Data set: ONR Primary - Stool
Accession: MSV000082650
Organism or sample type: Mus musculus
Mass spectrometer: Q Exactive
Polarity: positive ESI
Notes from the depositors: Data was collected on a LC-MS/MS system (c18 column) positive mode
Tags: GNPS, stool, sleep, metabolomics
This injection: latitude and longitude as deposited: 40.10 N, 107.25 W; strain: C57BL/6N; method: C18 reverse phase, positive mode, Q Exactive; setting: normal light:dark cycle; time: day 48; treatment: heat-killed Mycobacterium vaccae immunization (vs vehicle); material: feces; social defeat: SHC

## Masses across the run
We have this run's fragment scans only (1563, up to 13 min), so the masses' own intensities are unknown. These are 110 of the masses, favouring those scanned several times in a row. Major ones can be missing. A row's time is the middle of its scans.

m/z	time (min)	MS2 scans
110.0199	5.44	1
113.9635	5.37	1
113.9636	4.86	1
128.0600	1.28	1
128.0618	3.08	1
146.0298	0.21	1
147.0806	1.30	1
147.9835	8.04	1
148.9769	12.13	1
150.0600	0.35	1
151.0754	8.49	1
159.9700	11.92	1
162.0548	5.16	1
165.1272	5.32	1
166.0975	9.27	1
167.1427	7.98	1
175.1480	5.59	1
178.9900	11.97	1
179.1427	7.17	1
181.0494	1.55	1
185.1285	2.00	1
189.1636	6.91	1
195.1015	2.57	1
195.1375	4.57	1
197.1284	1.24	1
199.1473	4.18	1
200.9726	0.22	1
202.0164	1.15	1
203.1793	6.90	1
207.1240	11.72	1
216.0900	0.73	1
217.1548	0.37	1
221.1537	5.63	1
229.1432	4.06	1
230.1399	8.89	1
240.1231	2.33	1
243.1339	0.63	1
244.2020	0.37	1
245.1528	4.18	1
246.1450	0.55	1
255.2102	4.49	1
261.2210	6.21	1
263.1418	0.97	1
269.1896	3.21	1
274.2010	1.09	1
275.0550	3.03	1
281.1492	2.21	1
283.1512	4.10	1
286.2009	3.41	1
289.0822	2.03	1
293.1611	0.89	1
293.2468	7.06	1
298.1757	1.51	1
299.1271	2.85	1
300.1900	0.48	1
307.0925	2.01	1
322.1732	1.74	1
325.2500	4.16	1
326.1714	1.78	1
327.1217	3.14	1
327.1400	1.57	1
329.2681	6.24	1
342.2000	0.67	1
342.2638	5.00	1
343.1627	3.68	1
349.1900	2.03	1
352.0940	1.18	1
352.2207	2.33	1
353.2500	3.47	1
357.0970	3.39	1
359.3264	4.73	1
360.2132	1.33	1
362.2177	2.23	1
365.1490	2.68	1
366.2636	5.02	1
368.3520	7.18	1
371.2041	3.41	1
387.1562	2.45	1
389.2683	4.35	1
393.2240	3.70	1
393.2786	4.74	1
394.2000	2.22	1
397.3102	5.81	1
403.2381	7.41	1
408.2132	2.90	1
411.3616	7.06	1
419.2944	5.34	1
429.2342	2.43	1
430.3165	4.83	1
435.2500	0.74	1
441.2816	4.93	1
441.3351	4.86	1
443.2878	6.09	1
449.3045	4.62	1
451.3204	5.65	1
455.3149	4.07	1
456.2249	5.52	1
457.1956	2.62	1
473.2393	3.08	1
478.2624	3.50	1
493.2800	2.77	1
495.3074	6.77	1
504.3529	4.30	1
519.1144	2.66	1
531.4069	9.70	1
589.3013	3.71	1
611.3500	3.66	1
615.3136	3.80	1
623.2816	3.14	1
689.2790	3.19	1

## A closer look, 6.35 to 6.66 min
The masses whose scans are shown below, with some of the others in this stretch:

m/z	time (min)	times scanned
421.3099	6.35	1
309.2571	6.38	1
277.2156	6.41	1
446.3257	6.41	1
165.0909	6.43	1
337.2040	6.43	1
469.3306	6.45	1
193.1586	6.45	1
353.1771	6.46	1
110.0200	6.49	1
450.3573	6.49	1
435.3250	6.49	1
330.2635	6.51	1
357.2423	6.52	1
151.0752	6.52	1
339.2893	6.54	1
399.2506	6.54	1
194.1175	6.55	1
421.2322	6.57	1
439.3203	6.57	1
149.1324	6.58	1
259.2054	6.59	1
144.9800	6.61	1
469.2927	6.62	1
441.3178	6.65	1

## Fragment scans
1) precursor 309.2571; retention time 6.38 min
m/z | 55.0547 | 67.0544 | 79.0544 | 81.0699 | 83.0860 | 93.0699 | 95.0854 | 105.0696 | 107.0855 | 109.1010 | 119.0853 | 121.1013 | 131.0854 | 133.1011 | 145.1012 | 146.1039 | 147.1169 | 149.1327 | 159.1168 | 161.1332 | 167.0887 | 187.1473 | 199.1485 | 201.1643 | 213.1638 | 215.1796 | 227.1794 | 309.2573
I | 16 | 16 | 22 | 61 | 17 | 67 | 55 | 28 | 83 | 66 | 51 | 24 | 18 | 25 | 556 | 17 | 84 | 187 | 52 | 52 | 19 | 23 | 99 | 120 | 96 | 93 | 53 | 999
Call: Ion formula probably C23H33+. Possibly formed in the source.
Peaks: 309.2573 precursor; 227.1794 C17H23+ loss of C6H10; 215.1796 C16H23+ loss of C7H10; 213.1638 C16H21+ loss of C7H12; 201.1643 C15H21+; 199.1485 C15H19+; 187.1473 C14H19+; 161.1332 C12H17+; 159.1168 C12H15+; 149.1327 C11H17+; 147.1169 C11H15+; 145.1012 C11H13+; 133.1011 C10H13+; 121.1013 C9H13+; 119.0853 C9H11+; 109.1010 C8H13+; 107.0855 C8H11+; 105.0696 C8H9+; 95.0854 C7H11+; 93.0699 C7H9+; 81.0699 C6H9+

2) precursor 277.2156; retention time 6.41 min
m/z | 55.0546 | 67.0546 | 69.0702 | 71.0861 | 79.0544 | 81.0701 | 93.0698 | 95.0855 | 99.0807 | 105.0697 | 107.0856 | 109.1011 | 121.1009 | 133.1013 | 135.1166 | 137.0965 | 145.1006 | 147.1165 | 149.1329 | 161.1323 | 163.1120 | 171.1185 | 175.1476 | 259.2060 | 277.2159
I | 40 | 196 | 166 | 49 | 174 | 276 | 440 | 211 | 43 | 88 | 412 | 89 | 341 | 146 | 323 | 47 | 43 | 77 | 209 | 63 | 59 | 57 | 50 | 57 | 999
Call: Lipid FA 18:3;O (C18H30O3, [M+H-H2O]+), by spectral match. The places of the oxygens and of any double bond are not determined.
Peaks: 277.2159 precursor; 259.2060 C18H27O+ loss of H2O; 175.1476 C13H19+; 161.1323 C12H17+; 149.1329 C11H17+; 147.1165 C11H15+; 145.1006 C11H13+; 137.0965 C9H13O+; 135.1166 C10H15+; 133.1013 C10H13+; 121.1009 C9H13+; 109.1011 C8H13+; 107.0856 C8H11+; 105.0697 C8H9+; 95.0855 C7H11+; 93.0698 C7H9+; 81.0701 C6H9+; 79.0544 C6H7+; 69.0702 C5H9+; 67.0546 C5H7+; 55.0546 C4H7+

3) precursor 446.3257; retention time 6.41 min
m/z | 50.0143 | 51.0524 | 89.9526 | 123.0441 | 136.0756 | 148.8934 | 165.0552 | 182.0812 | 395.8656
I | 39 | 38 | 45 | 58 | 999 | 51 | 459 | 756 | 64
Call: Ion formula C27H44NO4+; adduct and structure open.
Peaks: 182.0812 C9H12NO3+; 165.0552 C9H9O3+; 136.0756 C8H10NO+; 123.0441 C7H7O2+

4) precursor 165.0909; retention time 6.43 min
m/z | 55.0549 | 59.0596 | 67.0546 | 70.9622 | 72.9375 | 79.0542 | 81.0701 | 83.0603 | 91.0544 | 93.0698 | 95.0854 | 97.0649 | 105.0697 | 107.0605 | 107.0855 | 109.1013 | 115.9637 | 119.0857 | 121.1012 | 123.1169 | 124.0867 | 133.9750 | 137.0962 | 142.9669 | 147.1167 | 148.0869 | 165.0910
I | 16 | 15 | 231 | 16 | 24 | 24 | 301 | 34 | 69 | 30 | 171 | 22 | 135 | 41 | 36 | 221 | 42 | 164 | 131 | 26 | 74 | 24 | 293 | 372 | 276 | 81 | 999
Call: Likely formula C10H12O2 ([M+H]+, ion C10H13O2+).
Peaks: 165.0910 precursor; 137.0962 C9H13O+ loss of CO; 121.1012 C9H13+ loss of CO2; 119.0857 C9H11+ loss of CH2O2; 109.1013 C8H13+ loss of C2O2; 107.0855 C8H11+ loss of C2H2O2; 105.0697 C8H9+ loss of C2H4O2; 97.0649 C6H9O+ loss of C4H4O; 95.0854 C7H11+ loss of C3H2O2; 93.0698 C7H9+ loss of C3H4O2; 91.0544 C7H7+ loss of C3H6O2; 81.0701 C6H9+ loss of C4H4O2; 79.0542 C6H7+ loss of C4H6O2; 67.0546 C5H7+ loss of C5H6O2; 55.0549 C4H7+
Ranked candidates for C10H12O2 [M+H]+: 2,4,6-trimethylbenzoic acid, Cc1cc(C)c(C(=O)O)c(C)c1 7%; Duroquinone, CC1=C(C)C(=O)C(C)=C(C)C1=O 6%; something else 87%

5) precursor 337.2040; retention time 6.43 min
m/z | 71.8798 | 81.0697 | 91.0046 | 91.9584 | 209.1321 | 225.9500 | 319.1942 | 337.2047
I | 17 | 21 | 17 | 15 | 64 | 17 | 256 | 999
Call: Mass differences fit H2O to 319.1942. Small ions: 81.0697 C6H9+. Formula candidates: C19H30ClN2O+, score 0.38. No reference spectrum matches.

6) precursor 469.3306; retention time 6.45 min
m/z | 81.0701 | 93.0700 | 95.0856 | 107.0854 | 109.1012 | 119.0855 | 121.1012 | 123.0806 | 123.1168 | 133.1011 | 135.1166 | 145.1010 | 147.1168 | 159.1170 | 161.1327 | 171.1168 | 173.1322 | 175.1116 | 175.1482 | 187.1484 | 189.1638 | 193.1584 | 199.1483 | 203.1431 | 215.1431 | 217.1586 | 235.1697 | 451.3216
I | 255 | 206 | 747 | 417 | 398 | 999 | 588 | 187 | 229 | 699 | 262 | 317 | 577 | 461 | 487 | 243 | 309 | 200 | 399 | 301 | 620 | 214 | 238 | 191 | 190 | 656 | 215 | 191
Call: Ion formula C30H45O4+; adduct and structure open.
Peaks: 451.3216 C30H43O3+ loss of H2O; 235.1697 C15H23O2+; 217.1586 C15H21O+; 215.1431 C15H19O+; 203.1431 C14H19O+; 199.1483 C15H19+; 193.1584 C13H21O+; 189.1638 C14H21+; 187.1484 C14H19+; 175.1482 C13H19+; 175.1116 C12H15O+; 173.1322 C13H17+; 171.1168 C13H15+; 161.1327 C12H17+; 159.1170 C12H15+; 147.1168 C11H15+; 145.1010 C11H13+; 135.1166 C10H15+; 133.1011 C10H13+; 123.1168 C9H15+; 123.0806 C8H11O+; 121.1012 C9H13+; 119.0855 C9H11+; 109.1012 C8H13+; 107.0854 C8H11+; 95.0856 C7H11+; 93.0700 C7H9+; 81.0701 C6H9+

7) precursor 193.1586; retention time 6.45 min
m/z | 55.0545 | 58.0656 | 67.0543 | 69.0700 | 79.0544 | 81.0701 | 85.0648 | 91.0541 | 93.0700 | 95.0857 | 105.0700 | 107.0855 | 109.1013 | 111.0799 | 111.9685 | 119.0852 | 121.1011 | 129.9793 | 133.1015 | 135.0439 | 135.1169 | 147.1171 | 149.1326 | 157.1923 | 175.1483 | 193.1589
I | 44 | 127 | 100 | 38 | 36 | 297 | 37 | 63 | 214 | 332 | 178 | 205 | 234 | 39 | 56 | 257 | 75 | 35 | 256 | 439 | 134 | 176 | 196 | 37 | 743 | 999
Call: Likely formula C13H20O ([M+H]+, ion C13H21O+).
Peaks: 193.1589 precursor; 175.1483 C13H19+ loss of H2O; 149.1326 C11H17+ loss of C2H4O; 147.1171 C11H15+ loss of C2H6O; 135.1169 C10H15+ loss of C3H6O; 133.1015 C10H13+ loss of C3H8O; 121.1011 C9H13+ loss of C4H8O; 119.0852 C9H11+ loss of C4H10O; 111.0799 C7H11O+ loss of C6H10; 109.1013 C8H13+ loss of C5H8O; 107.0855 C8H11+ loss of C5H10O; 105.0700 C8H9+ loss of C5H12O; 95.0857 C7H11+ loss of C6H10O; 93.0700 C7H9+; 91.0541 C7H7+; 85.0648 C5H9O+; 81.0701 C6H9+; 79.0544 C6H7+; 69.0700 C5H9+; 67.0543 C5H7+; 55.0545 C4H7+

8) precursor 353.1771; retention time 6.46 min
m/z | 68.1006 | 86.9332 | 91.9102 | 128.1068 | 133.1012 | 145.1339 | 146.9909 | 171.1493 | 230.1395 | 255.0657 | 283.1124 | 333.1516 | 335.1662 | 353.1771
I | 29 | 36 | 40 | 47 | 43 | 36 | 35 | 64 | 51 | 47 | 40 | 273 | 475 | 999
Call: Ion formula probably C20H22FN4O+.
Peaks: 353.1771 precursor; 335.1662 C20H20FN4+ loss of H2O; 133.1012 C10H13+; 128.1068 C7H14NO+

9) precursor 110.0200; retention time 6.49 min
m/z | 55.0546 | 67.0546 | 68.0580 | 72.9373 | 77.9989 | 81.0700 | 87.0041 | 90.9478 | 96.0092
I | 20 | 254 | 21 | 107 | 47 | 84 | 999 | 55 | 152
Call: Formula: undetermined. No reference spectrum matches.

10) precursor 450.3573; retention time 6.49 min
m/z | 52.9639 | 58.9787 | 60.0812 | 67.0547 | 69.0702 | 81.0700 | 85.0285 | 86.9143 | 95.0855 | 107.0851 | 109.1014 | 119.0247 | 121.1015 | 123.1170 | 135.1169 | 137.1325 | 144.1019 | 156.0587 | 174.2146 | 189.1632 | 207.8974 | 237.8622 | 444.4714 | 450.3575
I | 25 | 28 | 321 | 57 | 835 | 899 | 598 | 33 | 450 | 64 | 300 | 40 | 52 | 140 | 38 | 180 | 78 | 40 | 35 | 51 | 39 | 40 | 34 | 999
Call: Ion formula C27H48NO4+; adduct and structure open.
Peaks: 450.3575 precursor; 189.1632 C14H21+; 144.1019 C7H14NO2+; 137.1325 C10H17+; 135.1169 C10H15+; 123.1170 C9H15+; 121.1015 C9H13+; 109.1014 C8H13+; 107.0851 C8H11+; 95.0855 C7H11+; 85.0285 C4H5O2+; 81.0700 C6H9+; 69.0702 C5H9+; 67.0547 C5H7+; 60.0812 C3H10N+

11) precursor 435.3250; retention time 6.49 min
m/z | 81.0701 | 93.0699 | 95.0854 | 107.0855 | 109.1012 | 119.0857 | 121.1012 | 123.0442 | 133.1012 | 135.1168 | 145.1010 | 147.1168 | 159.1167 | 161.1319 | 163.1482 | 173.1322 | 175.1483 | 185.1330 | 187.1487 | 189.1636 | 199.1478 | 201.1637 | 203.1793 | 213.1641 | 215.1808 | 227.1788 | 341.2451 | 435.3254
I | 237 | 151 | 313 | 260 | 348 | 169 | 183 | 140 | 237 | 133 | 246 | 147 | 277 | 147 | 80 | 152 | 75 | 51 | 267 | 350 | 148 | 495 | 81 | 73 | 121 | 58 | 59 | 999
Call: Ion formula C30H43O2+; adduct and structure open.
Peaks: 435.3254 precursor; 227.1788 C17H23+; 213.1641 C16H21+; 203.1793 C15H23+; 201.1637 C15H21+; 199.1478 C15H19+; 189.1636 C14H21+; 187.1487 C14H19+; 185.1330 C14H17+; 175.1483 C13H19+; 173.1322 C13H17+; 163.1482 C12H19+; 161.1319 C12H17+; 159.1167 C12H15+; 147.1168 C11H15+; 145.1010 C11H13+; 135.1168 C10H15+; 133.1012 C10H13+; 123.0442 C7H7O2+; 121.1012 C9H13+; 119.0857 C9H11+; 109.1012 C8H13+; 107.0855 C8H11+; 95.0854 C7H11+; 93.0699 C7H9+; 81.0701 C6H9+

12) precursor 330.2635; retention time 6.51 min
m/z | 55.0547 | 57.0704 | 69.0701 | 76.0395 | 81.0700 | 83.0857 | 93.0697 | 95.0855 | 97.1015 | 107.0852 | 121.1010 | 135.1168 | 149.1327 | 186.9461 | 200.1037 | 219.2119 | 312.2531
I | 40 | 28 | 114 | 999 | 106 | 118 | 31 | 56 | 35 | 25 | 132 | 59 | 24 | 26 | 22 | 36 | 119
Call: [M+H]+ of 3-hydroxyhexadecanoyl glycine (C18H35NO4); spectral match. CCCCCCCCCCCCCC(O)CC(=O)NCC(=O)O Branching and double-bond position are not determined by this spectrum.
Peaks: 312.2531 C18H34NO3+ loss of H2O; 149.1327 C11H17+; 135.1168 C10H15+; 121.1010 C9H13+; 107.0852 C8H11+; 97.1015 C7H13+; 95.0855 C7H11+; 93.0697 C7H9+; 83.0857 C6H11+; 81.0700 C6H9+; 76.0395 C2H6NO2+; 69.0701 C5H9+; 57.0704 C4H9+; 55.0547 C4H7+

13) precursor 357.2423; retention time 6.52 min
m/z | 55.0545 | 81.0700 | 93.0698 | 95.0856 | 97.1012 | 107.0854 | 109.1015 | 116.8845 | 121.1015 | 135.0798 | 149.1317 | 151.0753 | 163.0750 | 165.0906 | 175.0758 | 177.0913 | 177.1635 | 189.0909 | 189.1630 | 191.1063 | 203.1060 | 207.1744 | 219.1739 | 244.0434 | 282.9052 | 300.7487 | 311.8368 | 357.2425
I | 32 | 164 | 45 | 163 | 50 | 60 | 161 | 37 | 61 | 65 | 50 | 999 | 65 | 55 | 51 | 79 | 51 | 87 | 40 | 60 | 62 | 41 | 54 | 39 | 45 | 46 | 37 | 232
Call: Ion formula C23H33O3+; adduct and structure open.
Peaks: 357.2425 precursor; 219.1739 C15H23O+; 207.1744 C14H23O+; 203.1060 C13H15O2+; 191.1063 C12H15O2+; 189.0909 C12H13O2+; 177.1635 C13H21+; 177.0913 C11H13O2+; 175.0758 C11H11O2+; 165.0906 C10H13O2+; 163.0750 C10H11O2+; 151.0753 C9H11O2+; 149.1317 C11H17+; 135.0798 C9H11O+; 121.1015 C9H13+; 109.1015 C8H13+; 107.0854 C8H11+; 97.1012 C7H13+; 95.0856 C7H11+; 93.0698 C7H9+; 81.0700 C6H9+
Ranked candidates: CC(=CCCC1(C)CCc2cc(O)c(C)c(C)c2O1)CCCC(C)C(=O)O as [M+H-H2O]+ 33%; COc1cc(C)c2c(c1)CCC(C)(CCC=C(C)CCC=C(C)C=O)O2 as [M+H]+ (in silico) 6%; something else 61%

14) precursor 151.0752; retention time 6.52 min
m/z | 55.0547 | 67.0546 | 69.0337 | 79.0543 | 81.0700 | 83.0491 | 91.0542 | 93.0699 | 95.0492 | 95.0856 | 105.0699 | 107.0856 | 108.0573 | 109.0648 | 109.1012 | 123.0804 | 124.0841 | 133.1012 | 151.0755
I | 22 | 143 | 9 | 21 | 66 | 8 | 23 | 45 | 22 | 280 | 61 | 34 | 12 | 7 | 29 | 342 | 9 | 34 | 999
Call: Ion formula C9H11O2+; adduct and structure open.
Peaks: 151.0755 precursor; 123.0804 C8H11O+ loss of CO; 107.0856 C8H11+ loss of CO2; 105.0699 C8H9+ loss of CH2O2; 95.0856 C7H11+ loss of C2O2; 95.0492 C6H7O+ loss of C3H4O; 93.0699 C7H9+ loss of C2H2O2; 91.0542 C7H7+ loss of C2H4O2; 81.0700 C6H9+ loss of C3H2O2; 79.0543 C6H7+ loss of C3H4O2; 67.0546 C5H7+ loss of C4H4O2; 55.0547 C4H7+ loss of C5H4O2

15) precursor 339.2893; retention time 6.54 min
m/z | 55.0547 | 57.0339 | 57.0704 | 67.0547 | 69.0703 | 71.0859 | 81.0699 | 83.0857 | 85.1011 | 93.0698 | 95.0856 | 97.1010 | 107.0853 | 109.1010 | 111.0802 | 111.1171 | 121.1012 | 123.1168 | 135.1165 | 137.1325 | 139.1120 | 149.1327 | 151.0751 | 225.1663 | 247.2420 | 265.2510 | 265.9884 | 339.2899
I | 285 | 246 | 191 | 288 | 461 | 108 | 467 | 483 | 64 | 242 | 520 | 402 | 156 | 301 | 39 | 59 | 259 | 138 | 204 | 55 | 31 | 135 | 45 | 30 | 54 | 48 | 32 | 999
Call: Likely formula C21H40O4 ([M+H-H2O]+, ion C21H39O3+). Likely class: Glycerolipids.
Peaks: 339.2899 precursor; 247.2420 C18H31+ loss of C3H8O3; 151.0751 C9H11O2+; 149.1327 C11H17+; 139.1120 C9H15O+; 137.1325 C10H17+; 135.1165 C10H15+; 123.1168 C9H15+; 121.1012 C9H13+; 111.1171 C8H15+; 111.0802 C7H11O+; 109.1010 C8H13+; 107.0853 C8H11+; 97.1010 C7H13+; 95.0856 C7H11+; 93.0698 C7H9+; 85.1011 C6H13+; 83.0857 C6H11+; 81.0699 C6H9+; 71.0859 C5H11+; 69.0703 C5H9+; 67.0547 C5H7+; 57.0704 C4H9+; 57.0339 C3H5O+; 55.0547 C4H7+

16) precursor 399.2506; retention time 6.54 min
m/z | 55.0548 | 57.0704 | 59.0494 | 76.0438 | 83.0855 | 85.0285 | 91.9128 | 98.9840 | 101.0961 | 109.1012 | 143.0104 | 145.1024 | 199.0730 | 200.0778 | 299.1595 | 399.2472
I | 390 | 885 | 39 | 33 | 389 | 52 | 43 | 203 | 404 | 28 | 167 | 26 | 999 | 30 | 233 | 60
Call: [M+H]+ of C18H39O7P: Tri(butoxyethyl)phosphate, CCCCOCCOP(=O)(OCCOCCCC)OCCOCCCC.
Peaks: 399.2472 precursor; 199.0730 C6H16O5P+; 143.0104 C2H8O5P+; 101.0961 C6H13O+; 98.9840 H4O4P+; 85.0285 C4H5O2+; 83.0855 C6H11+; 57.0704 C4H9+; 55.0548 C4H7+
Ranked candidates for C18H39O7P [M+H]+: Tri(butoxyethyl)phosphate, CCCCOCCOP(=O)(OCCOCCCC)OCCOCCCC 97%; something else 3%

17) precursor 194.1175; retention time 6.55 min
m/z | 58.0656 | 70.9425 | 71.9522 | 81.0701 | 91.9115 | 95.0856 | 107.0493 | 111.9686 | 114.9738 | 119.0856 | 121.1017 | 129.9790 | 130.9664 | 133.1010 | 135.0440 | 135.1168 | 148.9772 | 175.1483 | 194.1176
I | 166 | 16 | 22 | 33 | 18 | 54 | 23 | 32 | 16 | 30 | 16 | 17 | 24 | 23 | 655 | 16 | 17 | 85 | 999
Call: Tentatively (4-carboxyphenyl)methyl-trimethylazanium, C[N+](C)(C)Cc1ccc(C(=O)O)cc1 (C11H16NO2, [M]+).
Peaks: 194.1176 precursor; 135.0440 C8H7O2+ loss of C3H9N; 119.0856 C9H11+ loss of C2H5NO2; 95.0856 C7H11+ loss of C4H5NO2; 81.0701 C6H9+; 58.0656 C3H8N+
Ranked candidates for C11H16NO2 [M]+: (4-carboxyphenyl)methyl-trimethylazanium, C[N+](C)(C)Cc1ccc(C(=O)O)cc1 56%; (3-carboxyphenyl)methyl-trimethylazanium, C[N+](C)(C)Cc1cccc(C(=O)O)c1 6%; something else 38%

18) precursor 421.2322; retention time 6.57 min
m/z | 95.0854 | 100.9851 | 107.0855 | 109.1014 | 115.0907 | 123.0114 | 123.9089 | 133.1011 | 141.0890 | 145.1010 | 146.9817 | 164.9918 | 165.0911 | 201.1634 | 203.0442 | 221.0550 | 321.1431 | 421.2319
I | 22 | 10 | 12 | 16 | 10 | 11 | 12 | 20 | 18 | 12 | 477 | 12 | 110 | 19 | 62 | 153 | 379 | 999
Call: Elutes with scan 16, and together they fit one molecule, C18H39O7P, as [M+H]+ there and [M+Na]+ here. So this ion is probably C18H39NaO7P+.
Peaks: 421.2319 precursor; 321.1431 C12H27NaO6P+; 221.0550 C6H15NaO5P+; 203.0442 C6H13NaO4P+; 165.0911 C10H13O2+; 146.9817 C2H5NaO4P+; 133.1011 C10H13+; 95.0854 C7H11+
Ranked candidates for C18H39O7P [M+Na]+: Tri(butoxyethyl)phosphate, CCCCOCCOP(=O)(OCCOCCCC)OCCOCCCC 17%; something else 83%

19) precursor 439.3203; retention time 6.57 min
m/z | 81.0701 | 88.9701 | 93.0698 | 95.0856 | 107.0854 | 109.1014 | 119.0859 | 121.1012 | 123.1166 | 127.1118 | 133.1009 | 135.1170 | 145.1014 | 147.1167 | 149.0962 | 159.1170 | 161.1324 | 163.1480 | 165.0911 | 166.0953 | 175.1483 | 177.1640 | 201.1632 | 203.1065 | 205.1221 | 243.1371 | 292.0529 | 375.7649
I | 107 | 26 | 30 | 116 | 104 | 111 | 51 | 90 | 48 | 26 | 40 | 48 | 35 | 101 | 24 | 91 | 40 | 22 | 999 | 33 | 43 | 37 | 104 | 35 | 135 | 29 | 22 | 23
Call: Ion formula C29H43O3+; adduct and structure open.
Peaks: 205.1221 C13H17O2+; 201.1632 C15H21+; 175.1483 C13H19+; 165.0911 C10H13O2+; 159.1170 C12H15+; 147.1167 C11H15+; 135.1170 C10H15+; 123.1166 C9H15+; 121.1012 C9H13+; 119.0859 C9H11+; 109.1014 C8H13+; 107.0854 C8H11+; 95.0856 C7H11+; 81.0701 C6H9+

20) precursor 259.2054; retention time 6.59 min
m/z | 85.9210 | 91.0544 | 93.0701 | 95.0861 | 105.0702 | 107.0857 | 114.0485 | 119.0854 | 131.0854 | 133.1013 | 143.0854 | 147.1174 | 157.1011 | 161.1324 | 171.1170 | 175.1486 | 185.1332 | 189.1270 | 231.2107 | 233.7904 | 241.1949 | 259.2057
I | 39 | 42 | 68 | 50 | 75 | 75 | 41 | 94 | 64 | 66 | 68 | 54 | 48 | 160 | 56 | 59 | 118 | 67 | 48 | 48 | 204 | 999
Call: Ion formula C18H27O+; adduct and structure open.
Peaks: 259.2057 precursor; 241.1949 C18H25+ loss of H2O; 231.2107 C17H27+ loss of CO; 189.1270 C13H17O+ loss of C5H10; 185.1332 C14H17+ loss of C4H10O; 175.1486 C13H19+ loss of C5H8O; 171.1170 C13H15+ loss of C5H12O; 161.1324 C12H17+ loss of C6H10O; 157.1011 C12H13+; 147.1174 C11H15+; 143.0854 C11H11+; 133.1013 C10H13+; 131.0854 C10H11+; 119.0854 C9H11+; 107.0857 C8H11+; 105.0702 C8H9+; 95.0861 C7H11+; 93.0701 C7H9+; 91.0544 C7H7+

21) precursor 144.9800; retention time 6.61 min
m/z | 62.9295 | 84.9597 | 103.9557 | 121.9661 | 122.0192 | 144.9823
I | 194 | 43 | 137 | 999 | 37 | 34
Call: Reads as inorganic or metal-containing ion.

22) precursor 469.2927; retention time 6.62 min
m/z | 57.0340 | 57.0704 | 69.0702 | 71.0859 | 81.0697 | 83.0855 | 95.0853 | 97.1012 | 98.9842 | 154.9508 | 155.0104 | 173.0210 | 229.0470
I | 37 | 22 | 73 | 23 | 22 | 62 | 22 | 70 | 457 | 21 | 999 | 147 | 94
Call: [M+H]+ of LPG O-16:1, C22H45O8P.
Peaks: 229.0470 C6H14O7P+; 173.0210 C3H10O6P+; 155.0104 C3H8O5P+; 98.9842 H4O4P+; 97.1012 C7H13+; 83.0855 C6H11+; 69.0702 C5H9+

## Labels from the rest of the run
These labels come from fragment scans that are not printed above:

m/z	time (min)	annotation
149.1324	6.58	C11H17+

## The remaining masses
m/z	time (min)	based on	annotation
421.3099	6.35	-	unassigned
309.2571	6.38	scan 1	tentatively C23H33+
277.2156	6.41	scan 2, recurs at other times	putatively FA 18:3;O, C18H30O3 [M+H-H2O]+ (perhaps background, or a peak's tail)
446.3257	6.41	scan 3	C27H44NO4+
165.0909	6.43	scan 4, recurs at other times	probably C10H12O2 [M+H]+ (perhaps background, or a peak's tail)
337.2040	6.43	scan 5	unassigned
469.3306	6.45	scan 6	C30H45O4+
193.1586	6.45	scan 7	probably C13H20O [M+H]+
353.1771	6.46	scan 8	tentatively C20H22FN4O+
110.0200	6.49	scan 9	unassigned
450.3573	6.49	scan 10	C27H48NO4+
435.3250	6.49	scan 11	C30H43O2+
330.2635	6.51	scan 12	putatively 3-hydroxyhexadecanoyl glycine or an isomer, C18H35NO4 [M+H]+
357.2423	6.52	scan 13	C23H33O3+
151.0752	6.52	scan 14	C9H11O2+
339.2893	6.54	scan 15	probably C21H40O4 [M+H-H2O]+
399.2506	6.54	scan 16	Tri(butoxyethyl)phosphate, C18H39O7P [M+H]+, usually a lab contaminant
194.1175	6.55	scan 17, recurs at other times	tentatively (4-carboxyphenyl)methyl-trimethylazanium, C11H16NO2 [M]+, usually a lab contaminant (perhaps background, or a peak's tail)
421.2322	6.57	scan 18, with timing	probably [M+Na]+ of the molecule that gives 399.2506 (Tri(butoxyethyl)phosphate), usually a lab contaminant
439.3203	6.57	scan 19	C29H43O3+
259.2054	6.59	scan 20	C18H27O+
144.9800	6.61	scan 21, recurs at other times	probably an inorganic or metal-containing ion (perhaps background, or a peak's tail)
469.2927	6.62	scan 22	LPG O-16:1, C22H45O8P [M+H]+
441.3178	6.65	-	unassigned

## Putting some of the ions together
- At 6.54 min, 2 masses probably come from one molecule, Tri(butoxyethyl)phosphate (C18H39O7P), usually a lab contaminant: 399.2506 [M+H]+ and 421.2322 [M+Na]+.